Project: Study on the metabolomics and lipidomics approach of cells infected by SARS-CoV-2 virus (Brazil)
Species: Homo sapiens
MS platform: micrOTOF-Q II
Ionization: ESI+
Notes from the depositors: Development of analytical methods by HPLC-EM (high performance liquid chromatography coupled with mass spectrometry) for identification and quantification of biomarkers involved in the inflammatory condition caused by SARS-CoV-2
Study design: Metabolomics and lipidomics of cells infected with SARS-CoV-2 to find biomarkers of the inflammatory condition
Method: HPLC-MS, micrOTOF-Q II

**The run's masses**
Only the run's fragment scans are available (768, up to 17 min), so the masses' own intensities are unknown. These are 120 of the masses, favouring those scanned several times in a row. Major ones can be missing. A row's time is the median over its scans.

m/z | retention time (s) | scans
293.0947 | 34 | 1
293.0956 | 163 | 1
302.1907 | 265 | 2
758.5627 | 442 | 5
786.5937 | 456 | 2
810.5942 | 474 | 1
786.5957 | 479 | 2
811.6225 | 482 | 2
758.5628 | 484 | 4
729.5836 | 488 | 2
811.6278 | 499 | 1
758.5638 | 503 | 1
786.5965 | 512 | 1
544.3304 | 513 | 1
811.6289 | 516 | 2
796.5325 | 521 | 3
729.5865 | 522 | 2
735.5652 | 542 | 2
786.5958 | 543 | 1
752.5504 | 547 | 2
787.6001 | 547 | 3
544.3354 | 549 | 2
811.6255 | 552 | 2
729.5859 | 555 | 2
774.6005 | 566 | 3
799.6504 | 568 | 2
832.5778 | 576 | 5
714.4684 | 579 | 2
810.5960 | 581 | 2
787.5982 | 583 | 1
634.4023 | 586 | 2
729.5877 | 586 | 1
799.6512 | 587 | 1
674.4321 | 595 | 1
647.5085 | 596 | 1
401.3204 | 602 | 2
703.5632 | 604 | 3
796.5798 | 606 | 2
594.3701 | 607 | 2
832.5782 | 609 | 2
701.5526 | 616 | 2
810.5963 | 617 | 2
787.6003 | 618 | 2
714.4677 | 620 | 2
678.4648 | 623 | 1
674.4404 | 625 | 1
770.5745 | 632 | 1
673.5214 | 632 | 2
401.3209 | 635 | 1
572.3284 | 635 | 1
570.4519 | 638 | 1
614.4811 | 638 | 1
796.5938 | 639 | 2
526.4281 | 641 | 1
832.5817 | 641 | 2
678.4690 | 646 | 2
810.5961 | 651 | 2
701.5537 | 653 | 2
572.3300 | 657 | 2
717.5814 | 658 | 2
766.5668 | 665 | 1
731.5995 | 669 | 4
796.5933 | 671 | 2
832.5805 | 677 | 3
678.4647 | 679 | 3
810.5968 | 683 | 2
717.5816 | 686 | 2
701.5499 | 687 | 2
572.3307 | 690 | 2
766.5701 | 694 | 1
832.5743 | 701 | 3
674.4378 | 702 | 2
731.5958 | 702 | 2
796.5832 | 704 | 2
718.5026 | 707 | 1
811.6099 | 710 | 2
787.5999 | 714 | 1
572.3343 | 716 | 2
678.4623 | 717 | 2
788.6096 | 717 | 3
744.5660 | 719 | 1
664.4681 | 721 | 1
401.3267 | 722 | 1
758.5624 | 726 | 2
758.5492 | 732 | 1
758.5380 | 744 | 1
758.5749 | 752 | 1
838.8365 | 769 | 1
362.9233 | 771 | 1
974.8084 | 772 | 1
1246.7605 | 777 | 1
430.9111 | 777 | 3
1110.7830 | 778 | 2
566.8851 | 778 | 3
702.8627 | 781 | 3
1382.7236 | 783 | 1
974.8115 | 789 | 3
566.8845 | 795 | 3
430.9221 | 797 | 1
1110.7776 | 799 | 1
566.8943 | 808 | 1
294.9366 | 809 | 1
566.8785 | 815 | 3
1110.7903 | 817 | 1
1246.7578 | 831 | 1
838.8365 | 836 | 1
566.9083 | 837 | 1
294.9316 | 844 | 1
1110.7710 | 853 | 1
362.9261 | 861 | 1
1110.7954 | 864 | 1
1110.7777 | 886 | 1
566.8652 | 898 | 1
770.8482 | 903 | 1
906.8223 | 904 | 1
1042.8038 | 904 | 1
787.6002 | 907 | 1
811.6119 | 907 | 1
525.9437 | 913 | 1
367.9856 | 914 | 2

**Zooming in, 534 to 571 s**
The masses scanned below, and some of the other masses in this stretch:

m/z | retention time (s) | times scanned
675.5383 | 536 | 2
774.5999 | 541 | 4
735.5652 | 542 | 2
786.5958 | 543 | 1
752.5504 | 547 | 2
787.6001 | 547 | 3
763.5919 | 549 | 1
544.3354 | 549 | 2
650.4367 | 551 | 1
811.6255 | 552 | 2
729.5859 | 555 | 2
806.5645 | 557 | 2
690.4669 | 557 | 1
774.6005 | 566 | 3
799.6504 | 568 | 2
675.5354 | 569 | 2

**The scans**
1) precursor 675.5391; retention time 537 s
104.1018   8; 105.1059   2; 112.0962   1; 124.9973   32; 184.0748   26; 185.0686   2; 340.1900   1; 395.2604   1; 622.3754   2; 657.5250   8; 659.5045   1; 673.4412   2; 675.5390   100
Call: Likely formula C37H75N2O6P ([M+H]+, ion C37H76N2O6P+). Confidence 0.98. Likely class: Sphingolipids.
Fragment ions: 184.0748 = C12H10NO+; 657.5250 = C37H74N2O5P+ (loss of H2O); 659.5045 = C36H72N2O6P+ (loss of CH4); 675.5390 = C37H76N2O6P+ precursor

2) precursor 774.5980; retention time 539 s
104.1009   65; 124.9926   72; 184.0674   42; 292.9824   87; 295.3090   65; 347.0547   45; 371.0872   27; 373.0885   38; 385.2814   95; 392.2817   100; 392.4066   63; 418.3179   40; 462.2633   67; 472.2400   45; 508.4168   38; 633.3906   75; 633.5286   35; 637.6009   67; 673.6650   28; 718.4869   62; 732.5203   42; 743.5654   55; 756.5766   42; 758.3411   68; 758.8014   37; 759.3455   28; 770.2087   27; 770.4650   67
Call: A weak lead: PC 35:1, C43H85NO8P, [M]+.

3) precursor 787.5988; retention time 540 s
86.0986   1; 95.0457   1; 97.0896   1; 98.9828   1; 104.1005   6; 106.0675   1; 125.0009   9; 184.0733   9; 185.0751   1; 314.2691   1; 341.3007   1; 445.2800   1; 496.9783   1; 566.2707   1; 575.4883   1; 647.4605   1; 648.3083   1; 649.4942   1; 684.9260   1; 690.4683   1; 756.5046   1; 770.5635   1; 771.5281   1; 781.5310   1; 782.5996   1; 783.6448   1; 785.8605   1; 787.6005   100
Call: Ion formula C44H85NO8P+; adduct and structure open. What was isolated is the M+1 isotope of that ion.

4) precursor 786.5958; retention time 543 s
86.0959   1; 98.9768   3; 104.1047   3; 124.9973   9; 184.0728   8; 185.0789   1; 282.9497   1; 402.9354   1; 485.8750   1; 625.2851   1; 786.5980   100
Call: Lipid: PC 36:2 (C44H84NO8P, [M+H]+).
Fragment ions: 86.0959 = C5H12N+; 184.0728 = C5H15NO4P+; 786.5980 = C44H85NO8P+ precursor

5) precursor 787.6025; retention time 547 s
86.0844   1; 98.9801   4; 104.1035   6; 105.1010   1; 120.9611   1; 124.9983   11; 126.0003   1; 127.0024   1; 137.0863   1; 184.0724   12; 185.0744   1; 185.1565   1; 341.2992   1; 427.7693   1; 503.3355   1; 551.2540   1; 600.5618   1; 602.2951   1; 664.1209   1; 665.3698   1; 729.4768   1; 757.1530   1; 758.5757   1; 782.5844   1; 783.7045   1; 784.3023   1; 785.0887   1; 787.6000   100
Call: Best ion formula, uncertain: C44H85NO8P+. What was isolated is the M+1 isotope of that ion. Confidence 0.78.

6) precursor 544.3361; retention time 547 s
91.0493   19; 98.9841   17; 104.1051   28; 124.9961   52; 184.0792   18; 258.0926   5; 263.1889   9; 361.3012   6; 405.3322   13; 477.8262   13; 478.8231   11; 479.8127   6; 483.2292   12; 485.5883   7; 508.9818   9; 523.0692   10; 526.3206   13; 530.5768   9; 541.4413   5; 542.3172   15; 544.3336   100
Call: Best ion formula, uncertain: C28H51NO7P+. A better scan would help confirm this.

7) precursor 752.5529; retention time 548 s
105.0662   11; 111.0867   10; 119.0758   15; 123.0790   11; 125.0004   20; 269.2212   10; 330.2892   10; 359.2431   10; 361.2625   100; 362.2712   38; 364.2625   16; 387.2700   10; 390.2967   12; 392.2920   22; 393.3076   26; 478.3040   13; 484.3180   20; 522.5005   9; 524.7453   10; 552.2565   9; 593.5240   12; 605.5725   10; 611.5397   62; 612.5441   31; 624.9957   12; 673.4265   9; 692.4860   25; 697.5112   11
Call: Likely formula C43H78NO7P ([M+H]+, ion C43H79NO7P+). Confidence 0.74. Likely class: Glycerophospholipids.
Fragment ions: 123.0790 = C8H11O+; 364.2625 = C25H34NO+; 390.2967 = C24H40NO3+; 478.3040 = C27H45NO4P+; 484.3180 = C26H47NO5P+; 522.5005 = C37H64N+; 611.5397 = C41H71O3+; 612.5441 = C37H75NO3P+; 697.5112 = C40H74O7P+ (loss of C3H5N)

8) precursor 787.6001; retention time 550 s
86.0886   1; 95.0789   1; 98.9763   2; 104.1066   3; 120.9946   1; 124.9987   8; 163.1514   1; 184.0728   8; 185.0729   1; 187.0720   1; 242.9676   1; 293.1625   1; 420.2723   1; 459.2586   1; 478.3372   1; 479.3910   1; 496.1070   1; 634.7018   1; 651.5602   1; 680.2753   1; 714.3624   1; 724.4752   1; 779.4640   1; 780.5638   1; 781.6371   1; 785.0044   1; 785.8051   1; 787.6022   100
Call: Best ion formula, uncertain: C44H85NO8P+. What was isolated is the M+1 isotope of that ion. Confidence 0.82.

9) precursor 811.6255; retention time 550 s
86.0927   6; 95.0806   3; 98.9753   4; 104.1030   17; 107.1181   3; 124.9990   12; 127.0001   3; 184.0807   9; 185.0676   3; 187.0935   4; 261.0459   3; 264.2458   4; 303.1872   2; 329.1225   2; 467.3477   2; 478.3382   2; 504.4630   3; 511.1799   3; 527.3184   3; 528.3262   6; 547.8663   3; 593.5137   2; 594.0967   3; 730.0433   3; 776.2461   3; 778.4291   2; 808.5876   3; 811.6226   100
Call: Best ion formula, uncertain: C46H88N2O7P+. A better scan would help confirm this.

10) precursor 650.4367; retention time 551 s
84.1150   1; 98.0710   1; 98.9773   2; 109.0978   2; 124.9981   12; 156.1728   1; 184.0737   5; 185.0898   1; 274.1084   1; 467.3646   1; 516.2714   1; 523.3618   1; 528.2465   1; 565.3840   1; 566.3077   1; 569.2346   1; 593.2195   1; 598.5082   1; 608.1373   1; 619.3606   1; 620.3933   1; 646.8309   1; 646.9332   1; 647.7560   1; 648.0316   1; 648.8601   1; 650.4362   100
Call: Best ion formula, uncertain: C33H65NO9P+. Confidence 0.57. Likely class: Glycerophospholipids.
Fragment ions: 156.1728 = C10H22N+; 467.3646 = C28H52O3P+; 565.3840 = C29H58O8P+ (loss of C4H7NO); 620.3933 = C31H59NO9P+ (loss of C2H6); 650.4362 = C33H65NO9P+ precursor

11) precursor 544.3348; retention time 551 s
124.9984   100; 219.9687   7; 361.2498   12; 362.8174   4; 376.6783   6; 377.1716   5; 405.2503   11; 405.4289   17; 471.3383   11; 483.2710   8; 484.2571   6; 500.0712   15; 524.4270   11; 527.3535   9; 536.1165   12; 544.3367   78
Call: Best ion formula, uncertain: C28H51NO7P+. A better scan would help confirm this. Confidence 0.79.
Fragment ions: 377.1716 = C17H30O7P+; 544.3367 = C28H51NO7P+ precursor

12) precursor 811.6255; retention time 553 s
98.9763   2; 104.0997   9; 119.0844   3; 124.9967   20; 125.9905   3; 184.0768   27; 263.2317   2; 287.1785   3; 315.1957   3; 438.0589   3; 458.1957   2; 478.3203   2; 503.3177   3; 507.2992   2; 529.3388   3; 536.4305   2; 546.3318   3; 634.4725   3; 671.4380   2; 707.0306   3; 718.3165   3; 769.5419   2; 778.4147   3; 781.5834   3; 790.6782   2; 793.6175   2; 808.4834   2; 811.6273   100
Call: Best ion formula, uncertain: C46H88N2O7P+.

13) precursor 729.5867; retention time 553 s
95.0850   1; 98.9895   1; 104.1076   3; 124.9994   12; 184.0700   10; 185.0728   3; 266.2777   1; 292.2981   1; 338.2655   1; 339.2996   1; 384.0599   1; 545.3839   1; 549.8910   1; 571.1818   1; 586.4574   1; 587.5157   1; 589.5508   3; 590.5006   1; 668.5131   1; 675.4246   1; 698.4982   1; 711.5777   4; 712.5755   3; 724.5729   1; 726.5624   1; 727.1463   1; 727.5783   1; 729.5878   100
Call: Likely formula C41H81N2O6P ([M+H]+, ion C41H82N2O6P+). Confidence 0.98. Likely class: Sphingolipids.
Fragment ions: 95.0850 = C7H11+; 104.1076 = C5H14NO+; 292.2981 = C20H38N+; 338.2655 = C20H36NO3+; 339.2996 = C20H39N2O2+; 586.4574 = C33H65NO5P+; 587.5157 = C35H72O4P+; 668.5131 = C39H73O6P+•; 711.5777 = C41H80N2O5P+ (loss of H2O); 729.5878 = C41H82N2O6P+ precursor

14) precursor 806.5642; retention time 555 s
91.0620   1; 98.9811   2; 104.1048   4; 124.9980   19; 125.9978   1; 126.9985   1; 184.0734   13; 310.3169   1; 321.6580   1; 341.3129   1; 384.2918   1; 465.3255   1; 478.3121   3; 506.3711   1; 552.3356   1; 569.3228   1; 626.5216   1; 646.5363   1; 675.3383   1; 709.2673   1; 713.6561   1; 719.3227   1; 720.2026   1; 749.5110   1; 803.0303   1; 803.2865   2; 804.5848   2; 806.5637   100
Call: [M+H]+ of PC 38:6, C46H80NO8P (rule-based lipid annotation).
Fragment ions: 506.3711 = C30H53NO3P+; 569.3228 = C30H50O8P+; 646.5363 = C40H72NO5+; 749.5110 = C43H74O8P+ (loss of C3H7N); 806.5637 = C46H81NO8P+ precursor

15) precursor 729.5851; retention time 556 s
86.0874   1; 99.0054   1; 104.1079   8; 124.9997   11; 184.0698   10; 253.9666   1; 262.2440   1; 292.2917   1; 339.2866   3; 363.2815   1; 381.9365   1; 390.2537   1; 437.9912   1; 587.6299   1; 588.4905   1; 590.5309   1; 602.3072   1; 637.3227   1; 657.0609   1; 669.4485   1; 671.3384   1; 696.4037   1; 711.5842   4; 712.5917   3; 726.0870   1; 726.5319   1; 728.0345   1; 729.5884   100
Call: Ion formula C41H82N2O6P+; adduct and structure open. A better scan would help confirm this.

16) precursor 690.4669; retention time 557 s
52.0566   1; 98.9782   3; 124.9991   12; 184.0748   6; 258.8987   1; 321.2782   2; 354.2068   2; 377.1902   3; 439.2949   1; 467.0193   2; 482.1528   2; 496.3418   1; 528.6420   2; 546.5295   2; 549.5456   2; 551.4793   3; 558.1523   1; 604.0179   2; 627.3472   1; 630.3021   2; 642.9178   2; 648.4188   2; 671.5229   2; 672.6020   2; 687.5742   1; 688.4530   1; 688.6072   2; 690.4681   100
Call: A weak lead: PS 30:0, C36H70NO10P, [M+H-H2O]+. Confidence 0.64.
Fragment ions: 184.0748 = C12H10NO+; 321.2782 = C21H37O2+; 354.2068 = C22H28NO3+; 439.2949 = C25H44O4P+; 648.4188 = C33H63NO9P+ (loss of C3H6); 690.4681 = C36H69NO9P+ precursor

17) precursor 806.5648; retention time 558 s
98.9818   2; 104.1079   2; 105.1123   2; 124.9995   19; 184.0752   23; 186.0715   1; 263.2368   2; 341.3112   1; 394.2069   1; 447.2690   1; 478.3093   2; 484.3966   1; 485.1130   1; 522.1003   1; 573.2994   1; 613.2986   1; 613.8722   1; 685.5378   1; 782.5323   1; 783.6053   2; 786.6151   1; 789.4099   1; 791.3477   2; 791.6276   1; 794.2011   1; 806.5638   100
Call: Likely formula C46H80NO8P ([M+H]+, ion C46H81NO8P+). Confidence 0.83. Likely class: Glycerophospholipids.
Fragment ions: 184.0752 = C12H10NO+; 263.2368 = C18H31O+; 478.3093 = C27H45NO4P+; 484.3966 = C28H54NO5+; 806.5638 = C46H81NO8P+ precursor

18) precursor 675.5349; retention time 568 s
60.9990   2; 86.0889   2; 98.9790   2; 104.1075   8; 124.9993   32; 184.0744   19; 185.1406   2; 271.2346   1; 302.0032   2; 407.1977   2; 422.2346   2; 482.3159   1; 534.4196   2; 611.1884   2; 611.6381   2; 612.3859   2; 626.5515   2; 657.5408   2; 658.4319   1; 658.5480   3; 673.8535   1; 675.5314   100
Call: Level 3: SM 32:1;O2 | C37H75N2O6P | [M+H]+.
Fragment ions: 104.1075 = C5H14NO+; 271.2346 = C15H31N2O2+

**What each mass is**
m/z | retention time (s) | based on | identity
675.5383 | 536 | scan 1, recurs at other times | probably C37H75N2O6P [M+H]+ (perhaps background, or a peak's tail)
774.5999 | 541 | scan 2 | tentatively PC 35:1, C43H85NO8P [M]+
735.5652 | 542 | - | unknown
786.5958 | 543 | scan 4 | PC 36:2, C44H84NO8P [M+H]+
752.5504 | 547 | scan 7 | probably C43H78NO7P [M+H]+
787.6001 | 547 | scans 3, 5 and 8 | perhaps an isotope peak of C44H85NO8P+
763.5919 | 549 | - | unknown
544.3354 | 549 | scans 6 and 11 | tentatively C28H51NO7P+
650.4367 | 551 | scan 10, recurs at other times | tentatively C33H65NO9P+ (perhaps background, or a peak's tail)
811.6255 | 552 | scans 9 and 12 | tentatively C46H88N2O7P+
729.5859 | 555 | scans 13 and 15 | probably C41H81N2O6P [M+H]+
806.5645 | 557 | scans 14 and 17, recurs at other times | PC 38:6, C46H80NO8P [M+H]+ (perhaps background, or a peak's tail)
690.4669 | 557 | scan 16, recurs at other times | tentatively PS 30:0, C36H70NO10P [M+H-H2O]+ (perhaps background, or a peak's tail)
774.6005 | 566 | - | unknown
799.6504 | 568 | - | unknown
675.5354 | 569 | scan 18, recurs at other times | SM 32:1;O2, C37H75N2O6P [M+H]+ (perhaps background, or a peak's tail)